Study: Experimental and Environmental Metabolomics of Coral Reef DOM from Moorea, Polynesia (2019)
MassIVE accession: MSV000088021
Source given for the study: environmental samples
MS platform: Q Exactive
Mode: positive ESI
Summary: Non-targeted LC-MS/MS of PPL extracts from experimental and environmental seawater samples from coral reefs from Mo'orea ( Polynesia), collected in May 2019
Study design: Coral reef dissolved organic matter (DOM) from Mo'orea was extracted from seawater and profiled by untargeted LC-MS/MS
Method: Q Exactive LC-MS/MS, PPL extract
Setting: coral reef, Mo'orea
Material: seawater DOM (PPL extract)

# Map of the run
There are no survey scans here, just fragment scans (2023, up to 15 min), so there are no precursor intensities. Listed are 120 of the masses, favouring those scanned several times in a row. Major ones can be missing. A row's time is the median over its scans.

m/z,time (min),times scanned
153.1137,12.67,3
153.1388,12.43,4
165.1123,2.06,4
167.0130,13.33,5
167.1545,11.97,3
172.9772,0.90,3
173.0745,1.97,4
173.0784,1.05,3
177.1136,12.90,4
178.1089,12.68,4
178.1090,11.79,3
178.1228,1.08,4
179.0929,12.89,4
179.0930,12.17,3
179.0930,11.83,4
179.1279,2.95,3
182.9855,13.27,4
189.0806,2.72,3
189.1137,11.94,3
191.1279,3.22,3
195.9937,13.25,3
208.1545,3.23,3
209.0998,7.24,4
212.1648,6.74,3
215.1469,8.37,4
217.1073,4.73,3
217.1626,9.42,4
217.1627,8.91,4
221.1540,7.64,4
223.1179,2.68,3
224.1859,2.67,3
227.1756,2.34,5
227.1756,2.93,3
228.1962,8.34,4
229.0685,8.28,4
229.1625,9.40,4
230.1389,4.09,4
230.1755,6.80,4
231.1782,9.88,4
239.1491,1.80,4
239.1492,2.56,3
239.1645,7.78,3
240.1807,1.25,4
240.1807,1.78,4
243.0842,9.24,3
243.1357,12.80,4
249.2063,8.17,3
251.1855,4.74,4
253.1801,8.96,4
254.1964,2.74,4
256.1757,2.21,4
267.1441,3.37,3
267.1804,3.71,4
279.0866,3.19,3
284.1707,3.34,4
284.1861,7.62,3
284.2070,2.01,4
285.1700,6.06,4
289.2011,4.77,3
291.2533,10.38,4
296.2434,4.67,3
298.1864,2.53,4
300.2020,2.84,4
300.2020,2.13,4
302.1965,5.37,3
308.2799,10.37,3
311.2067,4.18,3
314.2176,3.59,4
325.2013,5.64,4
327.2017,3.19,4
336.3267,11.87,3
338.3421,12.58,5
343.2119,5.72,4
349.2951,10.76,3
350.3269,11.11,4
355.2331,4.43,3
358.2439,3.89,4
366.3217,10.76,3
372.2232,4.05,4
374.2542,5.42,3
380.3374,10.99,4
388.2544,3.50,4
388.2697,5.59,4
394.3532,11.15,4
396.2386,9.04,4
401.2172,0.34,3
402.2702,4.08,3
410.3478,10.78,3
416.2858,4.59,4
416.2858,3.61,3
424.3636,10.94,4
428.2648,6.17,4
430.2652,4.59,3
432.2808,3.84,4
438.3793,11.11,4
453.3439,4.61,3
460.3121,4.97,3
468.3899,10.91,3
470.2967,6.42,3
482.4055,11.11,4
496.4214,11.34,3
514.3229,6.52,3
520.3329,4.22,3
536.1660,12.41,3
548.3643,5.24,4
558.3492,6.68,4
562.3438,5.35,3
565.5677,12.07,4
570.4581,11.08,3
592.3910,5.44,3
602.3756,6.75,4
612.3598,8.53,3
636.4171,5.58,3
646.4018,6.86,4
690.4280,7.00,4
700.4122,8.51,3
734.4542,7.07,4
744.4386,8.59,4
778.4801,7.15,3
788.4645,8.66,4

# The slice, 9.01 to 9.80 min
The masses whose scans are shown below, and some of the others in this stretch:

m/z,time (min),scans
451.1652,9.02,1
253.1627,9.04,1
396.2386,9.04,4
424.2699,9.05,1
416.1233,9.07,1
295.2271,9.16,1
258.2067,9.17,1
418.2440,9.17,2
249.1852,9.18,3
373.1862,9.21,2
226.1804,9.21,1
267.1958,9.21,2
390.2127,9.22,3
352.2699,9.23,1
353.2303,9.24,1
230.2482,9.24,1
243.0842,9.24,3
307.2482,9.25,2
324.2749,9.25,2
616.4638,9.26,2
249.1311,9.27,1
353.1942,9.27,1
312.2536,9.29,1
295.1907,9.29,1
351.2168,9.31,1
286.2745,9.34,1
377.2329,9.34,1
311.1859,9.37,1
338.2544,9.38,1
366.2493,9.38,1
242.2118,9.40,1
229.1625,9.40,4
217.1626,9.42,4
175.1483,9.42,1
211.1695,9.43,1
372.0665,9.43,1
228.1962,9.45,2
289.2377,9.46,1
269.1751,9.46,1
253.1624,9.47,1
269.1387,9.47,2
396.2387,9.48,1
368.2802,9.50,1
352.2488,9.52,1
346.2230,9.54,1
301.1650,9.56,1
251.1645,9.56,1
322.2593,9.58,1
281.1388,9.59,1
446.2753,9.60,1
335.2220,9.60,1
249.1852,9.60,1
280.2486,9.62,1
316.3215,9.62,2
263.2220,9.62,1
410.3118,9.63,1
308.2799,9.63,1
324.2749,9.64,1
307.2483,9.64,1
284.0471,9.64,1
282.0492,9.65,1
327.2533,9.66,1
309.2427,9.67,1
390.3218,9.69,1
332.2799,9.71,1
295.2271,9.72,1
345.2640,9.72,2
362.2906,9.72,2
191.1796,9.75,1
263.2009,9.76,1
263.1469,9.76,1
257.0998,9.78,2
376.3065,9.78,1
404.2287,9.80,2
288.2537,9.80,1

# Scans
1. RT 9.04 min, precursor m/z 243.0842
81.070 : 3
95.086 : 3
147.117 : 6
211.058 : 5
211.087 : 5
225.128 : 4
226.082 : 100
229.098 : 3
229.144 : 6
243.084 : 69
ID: Formula candidates: C15H15OS+ 0.87; C9H16NaO6+ 0.09. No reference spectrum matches.

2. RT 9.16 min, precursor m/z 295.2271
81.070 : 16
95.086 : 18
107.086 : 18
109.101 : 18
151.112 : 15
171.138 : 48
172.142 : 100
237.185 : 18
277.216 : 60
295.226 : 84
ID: Composition C18H31O3+; not identified further. Estimated probability 1.00.
Peaks: 81.070 C6H9+; 95.086 C7H11+; 107.086 C8H11+; 109.101 C8H13+; 151.112 C10H15O+; 171.138 C10H19O2+; 237.185 C15H25O2+ (C3H6O lost); 277.216 C18H29O2+ (H2O lost); 295.226 C18H31O3+ (precursor)

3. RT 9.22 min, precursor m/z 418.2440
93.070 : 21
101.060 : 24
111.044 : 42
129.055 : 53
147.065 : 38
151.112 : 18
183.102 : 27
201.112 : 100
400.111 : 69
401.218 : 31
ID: Tentative composition C20H36NO8+. Estimated probability 0.88.
Peaks: 93.070 C7H9+; 101.060 C5H9O2+; 111.044 C6H7O2+; 129.055 C6H9O3+; 147.065 C6H11O4+; 151.112 C10H15O+; 183.102 C10H15O3+; 201.112 C10H17O4+; 401.218 C20H33O8+ (NH3 lost)

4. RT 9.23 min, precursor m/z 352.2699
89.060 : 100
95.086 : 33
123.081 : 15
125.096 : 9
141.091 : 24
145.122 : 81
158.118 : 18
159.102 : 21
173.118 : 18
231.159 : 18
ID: Ion C17H38NO6+, likely [M+NH4]+ of C17H34O6; structure open. Estimated probability 0.99.
Peaks: 89.060 C4H9O2+; 95.086 C7H11+; 123.081 C8H11O+; 125.096 C8H13O+; 141.091 C8H13O2+; 145.122 C8H17O2+; 158.118 C8H16NO2+; 159.102 C8H15O3+; 173.118 C9H17O3+

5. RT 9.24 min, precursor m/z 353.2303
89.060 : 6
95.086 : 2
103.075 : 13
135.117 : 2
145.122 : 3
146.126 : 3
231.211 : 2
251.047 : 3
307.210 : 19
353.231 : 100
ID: Ion C18H34NaO5+, likely [M+Na]+ of C18H34O5; structure open. This scan alone may not settle the call. Estimated probability 0.71.
Peaks: 95.086 C7H11+; 103.075 C5H11O2+; 135.117 C10H15+; 145.122 C8H17O2+; 231.211 C17H27+; 353.231 C18H34NaO5+ (precursor)

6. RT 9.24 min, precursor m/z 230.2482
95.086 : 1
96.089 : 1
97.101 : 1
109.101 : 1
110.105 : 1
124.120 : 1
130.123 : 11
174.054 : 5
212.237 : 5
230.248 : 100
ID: Composition C14H32NO+; not identified further. Estimated probability 1.00.
Peaks: 95.086 C7H11+; 97.101 C7H13+; 109.101 C8H13+; 130.123 C7H16NO+; 212.237 C14H30N+ (H2O lost); 230.248 C14H32NO+ (precursor)

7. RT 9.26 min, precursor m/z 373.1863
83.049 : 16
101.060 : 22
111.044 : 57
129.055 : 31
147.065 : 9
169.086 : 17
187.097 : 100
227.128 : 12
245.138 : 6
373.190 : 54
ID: The ion at 187.097 would be the monomer if this is a proton-bound dimer. Mass differences fit C6H10O4 to 227.128. Formula candidates: C18H29O8+ 0.89. Under C18H29O8+: assigned ions: 245.138 C12H21O5+, 227.128 C12H19O4+, 187.097 C9H15O4+, 169.086 C9H13O3+, 147.065 C6H11O4+, 129.055 C6H9O3+, 111.044 C6H7O2+, 101.060 C5H9O2+, 83.049 C5H7O+. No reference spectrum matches.

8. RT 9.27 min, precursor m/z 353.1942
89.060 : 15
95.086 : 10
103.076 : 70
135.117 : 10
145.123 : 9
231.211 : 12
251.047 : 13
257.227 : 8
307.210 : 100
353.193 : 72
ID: Tentative composition C17H30NaO6+. Another ion of the same compound would help confirm this.

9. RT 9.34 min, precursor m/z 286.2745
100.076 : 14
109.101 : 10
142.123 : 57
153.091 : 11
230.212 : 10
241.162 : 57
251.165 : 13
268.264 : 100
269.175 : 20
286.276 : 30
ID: Ion C17H36NO2+, likely [M+H]+ of C17H35NO2; structure open. Estimated probability 0.79.
Peaks: 100.076 C5H10NO+; 109.101 C8H13+; 142.123 C8H16NO+; 230.212 C13H28NO2+ (C4H8 lost); 268.264 C17H34NO+ (H2O lost); 286.276 C17H36NO2+ (precursor)

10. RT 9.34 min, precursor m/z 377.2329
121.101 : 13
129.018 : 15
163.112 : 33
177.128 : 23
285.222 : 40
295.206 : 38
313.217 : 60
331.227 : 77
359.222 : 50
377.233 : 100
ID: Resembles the [M+H]+ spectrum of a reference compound (C=CC1(C)CC(O)C2(CCC3C(C)(C(=O)O)CCCC3(C)C2=O)C1, m/z 335.2217); the precursor differs by +C2H2O. Formula C22H32O5, [M+H]+. The scaffold is a hypothesis.
Peaks: 121.101 C9H13+; 163.112 C11H15O+; 177.128 C12H17O+; 285.222 C20H29O+ (C2H4O4 lost); 295.206 C21H27O+; 313.217 C21H29O2+ (CH2O2 + H2O lost); 331.227 C21H31O3+ (CH2O2 lost); 359.222 C22H31O4+ (H2O lost); 377.233 C22H33O5+ (precursor)

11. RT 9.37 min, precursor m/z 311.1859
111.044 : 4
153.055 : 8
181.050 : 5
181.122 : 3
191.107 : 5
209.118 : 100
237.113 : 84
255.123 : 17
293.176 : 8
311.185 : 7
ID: Ion C17H27O5+, likely [M+H]+ of C17H26O5; structure open. Estimated probability 0.83.
Peaks: 153.055 C8H9O3+; 181.050 C9H9O4+; 191.107 C12H15O2+; 209.118 C12H17O3+; 237.113 C13H17O4+ (C4H10O lost); 255.123 C13H19O5+ (C4H8 lost); 293.176 C17H25O4+ (H2O lost); 311.185 C17H27O5+ (precursor)

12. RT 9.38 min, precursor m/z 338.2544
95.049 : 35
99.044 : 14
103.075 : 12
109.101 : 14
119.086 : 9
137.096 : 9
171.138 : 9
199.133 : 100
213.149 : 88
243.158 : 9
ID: Ion C16H36NO6+, likely [M+NH4]+ of C16H32O6; structure open. Some main peaks are unassigned, so the spectrum may be mixed.

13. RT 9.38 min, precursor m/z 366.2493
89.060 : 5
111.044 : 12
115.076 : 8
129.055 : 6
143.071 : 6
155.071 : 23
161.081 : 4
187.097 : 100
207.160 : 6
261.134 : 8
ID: Ion C17H36NO7+, likely [M+NH4]+ of C17H32O7; structure open. Estimated probability 0.99.
Peaks: 89.060 C4H9O2+; 111.044 C6H7O2+; 115.076 C6H11O2+; 129.055 C6H9O3+; 143.071 C7H11O3+; 155.071 C8H11O3+; 161.081 C7H13O4+; 187.097 C9H15O4+; 207.160 C10H23O4+
Ranked candidates for C17H32O7 [M+NH4]+: CCCCOCCOCCOCCOC(=O)CCCCC(=O)OC (in silico), p=15%; not listed, p=85%

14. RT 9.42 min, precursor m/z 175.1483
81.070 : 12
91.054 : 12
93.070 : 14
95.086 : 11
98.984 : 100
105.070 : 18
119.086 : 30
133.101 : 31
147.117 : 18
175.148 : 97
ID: Composition C13H19+; not identified further. May be an in-source fragment. Estimated probability 0.98.
Peaks: 81.070 C6H9+ (C7H10 lost); 91.054 C7H7+ (C6H12 lost); 93.070 C7H9+ (C6H10 lost); 95.086 C7H11+ (C6H8 lost); 105.070 C8H9+ (C5H10 lost); 119.086 C9H11+ (C4H8 lost); 133.101 C10H13+ (C3H6 lost); 147.117 C11H15+ (C2H4 lost); 175.148 C13H19+ (precursor)

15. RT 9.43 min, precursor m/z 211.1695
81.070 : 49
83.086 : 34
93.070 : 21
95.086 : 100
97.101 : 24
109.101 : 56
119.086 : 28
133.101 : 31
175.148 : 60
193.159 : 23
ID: Probably FA 13:1;O, C13H24O3, as [M+H-H2O]+. Estimated probability 0.72.
Peaks: 81.070 C6H9+; 83.086 C6H11+; 93.070 C7H9+; 95.086 C7H11+; 97.101 C7H13+; 109.101 C8H13+; 133.101 C10H13+; 175.148 C13H19+ (2 H2O lost); 193.159 C13H21O+ (H2O lost)

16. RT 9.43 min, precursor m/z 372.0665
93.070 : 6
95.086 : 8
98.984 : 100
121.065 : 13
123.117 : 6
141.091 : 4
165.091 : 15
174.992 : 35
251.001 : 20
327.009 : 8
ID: Tentative composition C11H26Cl3NO4P+. Estimated probability 0.54.
Peaks: 93.070 C7H9+; 95.086 C7H11+; 121.065 C8H9O+; 123.117 C9H15+; 327.009 C9H19Cl3O4P+ (C2H7N lost)

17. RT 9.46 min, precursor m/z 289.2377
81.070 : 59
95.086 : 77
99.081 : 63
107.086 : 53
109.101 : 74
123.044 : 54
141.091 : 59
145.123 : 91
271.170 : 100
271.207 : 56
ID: Tentative composition C16H33O4+. This scan alone may not settle the call. Estimated probability 0.78.
Peaks: 81.070 C6H9+; 95.086 C7H11+; 99.081 C6H11O+; 107.086 C8H11+; 109.101 C8H13+; 141.091 C8H13O2+; 145.123 C8H17O2+

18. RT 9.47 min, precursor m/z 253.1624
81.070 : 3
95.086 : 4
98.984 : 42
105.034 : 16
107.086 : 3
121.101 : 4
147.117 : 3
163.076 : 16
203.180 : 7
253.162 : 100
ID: Low-mass fragments fit 147.117 C11H15+, 121.101 C9H13+, 107.086 C8H11+, 95.086 C7H11+, 81.070 C6H9+. No confident formula. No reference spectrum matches.

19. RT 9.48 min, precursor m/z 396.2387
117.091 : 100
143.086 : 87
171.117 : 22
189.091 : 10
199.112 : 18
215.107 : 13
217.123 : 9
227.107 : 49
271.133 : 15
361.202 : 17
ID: Ion C21H34NO6+, likely [M+NH4]+ of C21H30O6; structure open. Estimated probability 0.89.
Peaks: 117.091 C6H13O2+; 143.086 C11H11+; 171.117 C13H15+; 189.091 C12H13O2+; 199.112 C14H15O+; 215.107 C14H15O2+; 217.123 C14H17O2+; 361.202 C21H29O5+ (H2O + NH3 lost)

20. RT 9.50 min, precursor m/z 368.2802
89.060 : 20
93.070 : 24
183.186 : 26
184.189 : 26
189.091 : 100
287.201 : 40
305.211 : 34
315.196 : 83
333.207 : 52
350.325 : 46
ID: Ion C21H38NO4+, likely [M+NH4]+ of C21H34O4; structure open. Estimated probability 0.76.
Peaks: 93.070 C7H9+; 189.091 C12H13O2+; 287.201 C19H27O2+; 305.211 C19H29O3+

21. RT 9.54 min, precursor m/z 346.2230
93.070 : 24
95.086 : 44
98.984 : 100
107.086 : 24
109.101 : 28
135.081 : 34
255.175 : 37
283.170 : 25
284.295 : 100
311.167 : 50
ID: Ion C17H32NO6+, likely [M+NH4]+ of C17H28O6; structure open. This scan alone may not settle the call. Estimated probability 0.87.
Peaks: 93.070 C7H9+; 95.086 C7H11+; 107.086 C8H11+; 109.101 C8H13+; 135.081 C9H11O+

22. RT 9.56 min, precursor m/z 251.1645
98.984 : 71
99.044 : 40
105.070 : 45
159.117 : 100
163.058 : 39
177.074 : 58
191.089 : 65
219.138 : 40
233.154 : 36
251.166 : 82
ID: Tentative composition C15H23O3+. Estimated probability 0.83.
Peaks: 99.044 C5H7O2+; 105.070 C8H9+; 159.117 C12H15+ (C3H8O3 lost); 219.138 C14H19O2+ (CH4O lost); 233.154 C15H21O2+ (H2O lost); 251.166 C15H23O3+ (precursor)

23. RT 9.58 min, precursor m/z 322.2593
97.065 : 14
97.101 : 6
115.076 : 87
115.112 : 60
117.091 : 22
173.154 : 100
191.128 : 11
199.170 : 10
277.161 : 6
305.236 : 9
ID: Ion C16H36NO5+, likely [M+NH4]+ of C16H32O5; structure open. Estimated probability 0.90.
Peaks: 97.065 C6H9O+; 97.101 C7H13+; 115.076 C6H11O2+; 115.112 C7H15O+; 117.091 C6H13O2+; 173.154 C10H21O2+; 191.128 C9H19O4+

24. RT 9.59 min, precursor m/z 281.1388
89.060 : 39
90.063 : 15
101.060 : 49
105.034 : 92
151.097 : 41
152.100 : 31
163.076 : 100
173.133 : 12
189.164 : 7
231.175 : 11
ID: Ion C15H21O5+, likely [M+H]+ of C15H20O5; structure open. Estimated probability 0.89. Class: Benzene and substituted derivatives.
Peaks: 89.060 C4H9O2+; 101.060 C5H9O2+; 105.034 C7H5O+; 151.097 C6H15O4+; 163.076 C10H11O2+; 173.133 C13H17+

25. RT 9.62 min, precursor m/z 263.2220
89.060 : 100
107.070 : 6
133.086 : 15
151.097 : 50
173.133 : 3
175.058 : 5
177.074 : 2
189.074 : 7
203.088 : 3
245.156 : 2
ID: Tentatively 2-[2-(2-octoxyethoxy)ethoxy]ethanol, CCCCCCCCOCCOCCOCCO or a related isomer (C14H30O4, [M+H]+). Estimated probability 0.51. Class: Organooxygen compounds.
Peaks: 107.070 C4H11O3+; 151.097 C6H15O4+
Ranked candidates for C14H30O4 [M+H]+: 2-[2-(2-octoxyethoxy)ethoxy]ethanol, CCCCCCCCOCCOCCOCCO, p=14%; not listed, p=86%

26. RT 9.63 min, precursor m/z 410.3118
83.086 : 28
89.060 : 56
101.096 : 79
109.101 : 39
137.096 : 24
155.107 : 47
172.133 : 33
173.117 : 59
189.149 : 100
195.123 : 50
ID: Tentative composition C20H44NO7+. Estimated probability 0.56.
Peaks: 83.086 C6H11+; 89.060 C4H9O2+; 101.096 C6H13O+; 109.101 C8H13+; 137.096 C9H13O+; 155.107 C9H15O2+; 172.133 C9H18NO2+; 173.117 C9H17O3+; 189.149 C10H21O3+; 195.123 C8H19O5+

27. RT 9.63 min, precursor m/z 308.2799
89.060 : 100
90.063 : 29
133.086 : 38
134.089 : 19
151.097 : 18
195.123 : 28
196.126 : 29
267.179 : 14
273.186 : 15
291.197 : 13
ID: Tentative composition C16H38NO4+. The call may need more than this one scan. Estimated probability 0.73.
Peaks: 151.097 C6H15O4+
Ranked candidates for C16H34O4 [M+NH4]+: 2-[2-(2-decoxyethoxy)ethoxy]ethanol, CCCCCCCCCCOCCOCCOCCO, p=25%; 2-[2-(2-decan-2-yloxyethoxy)ethoxy]ethanol, CCCCCCCCC(C)OCCOCCOCCO, p=11%; not listed, p=64%

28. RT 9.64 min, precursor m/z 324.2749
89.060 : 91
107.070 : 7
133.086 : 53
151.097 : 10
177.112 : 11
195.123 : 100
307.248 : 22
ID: Likely CCCCCCCCOCCOCCOCCOCCO (C16H34O5, [M+NH4]+). Estimated probability 0.72.
Peaks: 89.060 C4H9O2+; 107.070 C4H11O3+; 133.086 C6H13O3+; 151.097 C6H15O4+; 177.112 C8H17O4+; 195.123 C8H19O5+; 307.248 C16H35O5+ (NH3 lost)
Ranked candidates for C16H34O5 [M+NH4]+: CCCCCCCCOCCOCCOCCOCCO, p=72%; not listed, p=28%

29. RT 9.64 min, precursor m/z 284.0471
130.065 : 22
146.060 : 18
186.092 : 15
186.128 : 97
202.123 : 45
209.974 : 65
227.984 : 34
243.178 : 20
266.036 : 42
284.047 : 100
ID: Mass differences fit H2O to 266.036, C4H8 to 227.984. Low-mass fragments fit 130.065 C9H8N+. No confident formula. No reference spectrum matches.

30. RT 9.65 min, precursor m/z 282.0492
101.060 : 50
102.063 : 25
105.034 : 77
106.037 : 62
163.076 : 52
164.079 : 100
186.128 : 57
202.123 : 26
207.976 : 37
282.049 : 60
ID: Formula candidates: C7H13N3O7P+ 0.79. Top candidate: [M+H]+ of C7H12N3O7P. Under C7H13N3O7P+: peaks explained: 207.976 C3H3N3O6P+, 101.060 C5H9O2+. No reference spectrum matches.

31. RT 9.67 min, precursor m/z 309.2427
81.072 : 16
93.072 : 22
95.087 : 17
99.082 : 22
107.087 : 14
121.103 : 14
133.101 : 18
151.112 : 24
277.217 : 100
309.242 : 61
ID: Composition C19H33O3+; not identified further. This scan alone may not settle the call. Estimated probability 0.96.
Peaks: 133.101 C10H13+; 151.112 C10H15O+; 277.217 C18H29O2+ (CH4O lost); 309.242 C19H33O3+ (precursor)

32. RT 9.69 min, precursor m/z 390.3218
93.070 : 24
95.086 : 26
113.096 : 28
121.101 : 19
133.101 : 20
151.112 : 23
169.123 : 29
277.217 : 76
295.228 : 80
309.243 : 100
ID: Tentative composition C21H44NO5+. Estimated probability 0.64.
Peaks: 93.070 C7H9+; 95.086 C7H11+; 113.096 C7H13O+; 121.101 C9H13+; 133.101 C10H13+; 151.112 C10H15O+; 169.123 C10H17O2+; 277.217 C18H29O2+; 295.228 C18H31O3+; 309.243 C19H33O3+

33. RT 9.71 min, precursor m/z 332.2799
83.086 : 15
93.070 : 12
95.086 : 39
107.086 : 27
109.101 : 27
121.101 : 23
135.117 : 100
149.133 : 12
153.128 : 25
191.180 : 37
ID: Ion C18H38NO4+, likely [M+NH4]+ of C18H34O4; structure open. Estimated probability 0.89.
Peaks: 83.086 C6H11+; 93.070 C7H9+; 95.086 C7H11+; 107.086 C8H11+; 109.101 C8H13+; 121.101 C9H13+; 135.117 C10H15+; 149.133 C11H17+; 153.128 C10H17O+
Ranked candidates for C18H34O4 [M+NH4]+: CC(C)CC(C)(C#CC(C)(CC(C)C)OCCO)OCCO, p=29%; not listed, p=71%

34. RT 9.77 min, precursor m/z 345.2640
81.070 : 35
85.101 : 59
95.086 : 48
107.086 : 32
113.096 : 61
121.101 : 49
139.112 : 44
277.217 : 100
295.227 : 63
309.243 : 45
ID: Tentatively the lipid FA 18:1;O3 methyl ester (C19H36O5, [M+H]+). Estimated probability 0.54.
Peaks: 81.070 C6H9+; 85.101 C6H13+; 95.086 C7H11+; 107.086 C8H11+; 113.096 C7H13O+; 121.101 C9H13+; 139.112 C9H15O+; 277.217 C18H29O2+; 295.227 C18H31O3+; 309.243 C19H33O3+ (2 H2O lost)

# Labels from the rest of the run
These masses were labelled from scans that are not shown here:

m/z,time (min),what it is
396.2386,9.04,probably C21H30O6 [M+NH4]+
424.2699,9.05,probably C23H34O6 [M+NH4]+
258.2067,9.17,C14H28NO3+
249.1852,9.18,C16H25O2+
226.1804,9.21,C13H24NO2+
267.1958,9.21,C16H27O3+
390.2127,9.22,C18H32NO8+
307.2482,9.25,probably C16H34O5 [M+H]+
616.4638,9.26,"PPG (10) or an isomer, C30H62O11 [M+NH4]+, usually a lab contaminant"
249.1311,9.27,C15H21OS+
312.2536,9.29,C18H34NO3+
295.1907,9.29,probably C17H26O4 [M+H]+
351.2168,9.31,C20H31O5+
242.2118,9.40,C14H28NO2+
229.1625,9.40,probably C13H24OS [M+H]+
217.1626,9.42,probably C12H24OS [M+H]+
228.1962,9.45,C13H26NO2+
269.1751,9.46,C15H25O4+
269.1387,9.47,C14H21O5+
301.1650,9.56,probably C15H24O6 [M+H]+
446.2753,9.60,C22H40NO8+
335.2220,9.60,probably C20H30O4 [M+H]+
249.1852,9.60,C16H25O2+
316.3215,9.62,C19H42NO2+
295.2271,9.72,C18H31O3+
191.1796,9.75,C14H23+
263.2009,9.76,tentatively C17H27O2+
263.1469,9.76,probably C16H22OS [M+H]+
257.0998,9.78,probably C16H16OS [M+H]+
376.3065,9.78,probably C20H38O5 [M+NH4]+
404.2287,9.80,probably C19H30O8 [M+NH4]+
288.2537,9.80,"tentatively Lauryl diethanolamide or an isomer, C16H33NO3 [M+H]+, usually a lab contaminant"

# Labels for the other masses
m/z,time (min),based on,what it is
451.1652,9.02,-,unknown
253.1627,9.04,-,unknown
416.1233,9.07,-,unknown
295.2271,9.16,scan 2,C18H31O3+
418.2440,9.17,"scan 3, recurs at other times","tentatively C20H36NO8+ (perhaps background, or a peak's tail)"
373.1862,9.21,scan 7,unknown
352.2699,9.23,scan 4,probably C17H34O6 [M+NH4]+
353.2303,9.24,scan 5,probably C18H34O5 [M+Na]+
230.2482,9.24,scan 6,C14H32NO+
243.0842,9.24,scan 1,unknown
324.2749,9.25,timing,probably [M+NH4]+ of the molecule that gives 307.2482 (C16H34O5)
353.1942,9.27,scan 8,tentatively C17H30NaO6+
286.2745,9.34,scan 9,probably C17H35NO2 [M+H]+
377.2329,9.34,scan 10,probably C22H32O5 [M+H]+
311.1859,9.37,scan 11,probably C17H26O5 [M+H]+
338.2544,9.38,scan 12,probably C16H32O6 [M+NH4]+ (the spectrum may be mixed)
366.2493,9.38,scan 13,probably C17H32O7 [M+NH4]+
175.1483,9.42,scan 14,C13H19+
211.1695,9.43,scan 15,"likely FA 13:1;O, C13H24O3 [M+H-H2O]+"
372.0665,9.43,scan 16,tentatively C11H26Cl3NO4P+
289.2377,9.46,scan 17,tentatively C16H33O4+
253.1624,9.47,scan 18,unknown
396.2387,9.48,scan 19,probably C21H30O6 [M+NH4]+
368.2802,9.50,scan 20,probably C21H34O4 [M+NH4]+
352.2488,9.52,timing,probably [M+NH4]+ of the molecule that gives 335.2220 (C20H30O4)
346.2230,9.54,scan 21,probably C17H28O6 [M+NH4]+
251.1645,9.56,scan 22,tentatively C15H23O3+
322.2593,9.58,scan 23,probably C16H32O5 [M+NH4]+
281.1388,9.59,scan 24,probably C15H20O5 [M+H]+
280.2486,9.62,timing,"probably [M+NH4]+ of the molecule that gives 263.2220 (tentatively 2-[2-(2-octoxyethoxy)ethoxy]ethanol or an isomer), usually a lab contaminant"
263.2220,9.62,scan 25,"tentatively 2-[2-(2-octoxyethoxy)ethoxy]ethanol or an isomer, C14H30O4 [M+H]+, usually a lab contaminant"
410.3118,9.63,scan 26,tentatively C20H44NO7+
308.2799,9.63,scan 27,tentatively C16H38NO4+
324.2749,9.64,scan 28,"likely CCCCCCCCOCCOCCOCCOCCO, C16H34O5 [M+NH4]+, usually a lab contaminant"
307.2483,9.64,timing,"probably [M+H]+ of the molecule that gives 324.2749 (likely CCCCCCCCOCCOCCOCCOCCO), usually a lab contaminant"
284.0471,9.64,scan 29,unknown
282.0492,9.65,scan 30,unknown
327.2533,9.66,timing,probably [M+H-H2O]+ of the molecule that gives 345.2640 (tentatively FA 18:1;O3 methyl ester)
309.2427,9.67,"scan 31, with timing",probably [M+H-2H2O]+ of the molecule that gives 345.2640 (tentatively FA 18:1;O3 methyl ester)
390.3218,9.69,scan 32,tentatively C21H44NO5+
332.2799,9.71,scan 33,probably C18H34O4 [M+NH4]+
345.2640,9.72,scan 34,"tentatively FA 18:1;O3 methyl ester, C19H36O5 [M+H]+"
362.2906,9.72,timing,probably [M+NH4]+ of the molecule that gives 345.2640 (tentatively FA 18:1;O3 methyl ester)

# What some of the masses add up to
- At 9.25 min, 2 masses probably come from one molecule, C16H34O5: 307.2482 [M+H]+ and 324.2749 [M+NH4]+.
- At 9.60 min, 2 masses probably come from one molecule, C20H30O4: 335.2220 [M+H]+ and 352.2488 [M+NH4]+.
- At 9.62 min, 2 masses probably come from one molecule, tentatively 2-[2-(2-octoxyethoxy)ethoxy]ethanol or an isomer (C14H30O4), usually a lab contaminant: 263.2220 [M+H]+ and 280.2486 [M+NH4]+.
- At 9.64 min, 2 masses probably come from one molecule, likely CCCCCCCCOCCOCCOCCOCCO (C16H34O5), usually a lab contaminant: 324.2749 [M+NH4]+ and 307.2483 [M+H]+.
- At 9.72 min, 4 masses probably come from one molecule, tentatively FA 18:1;O3 methyl ester (C19H36O5): 345.2640 [M+H]+, 362.2906 [M+NH4]+, 327.2533 [M+H-H2O]+ and 309.2427 [M+H-2H2O]+.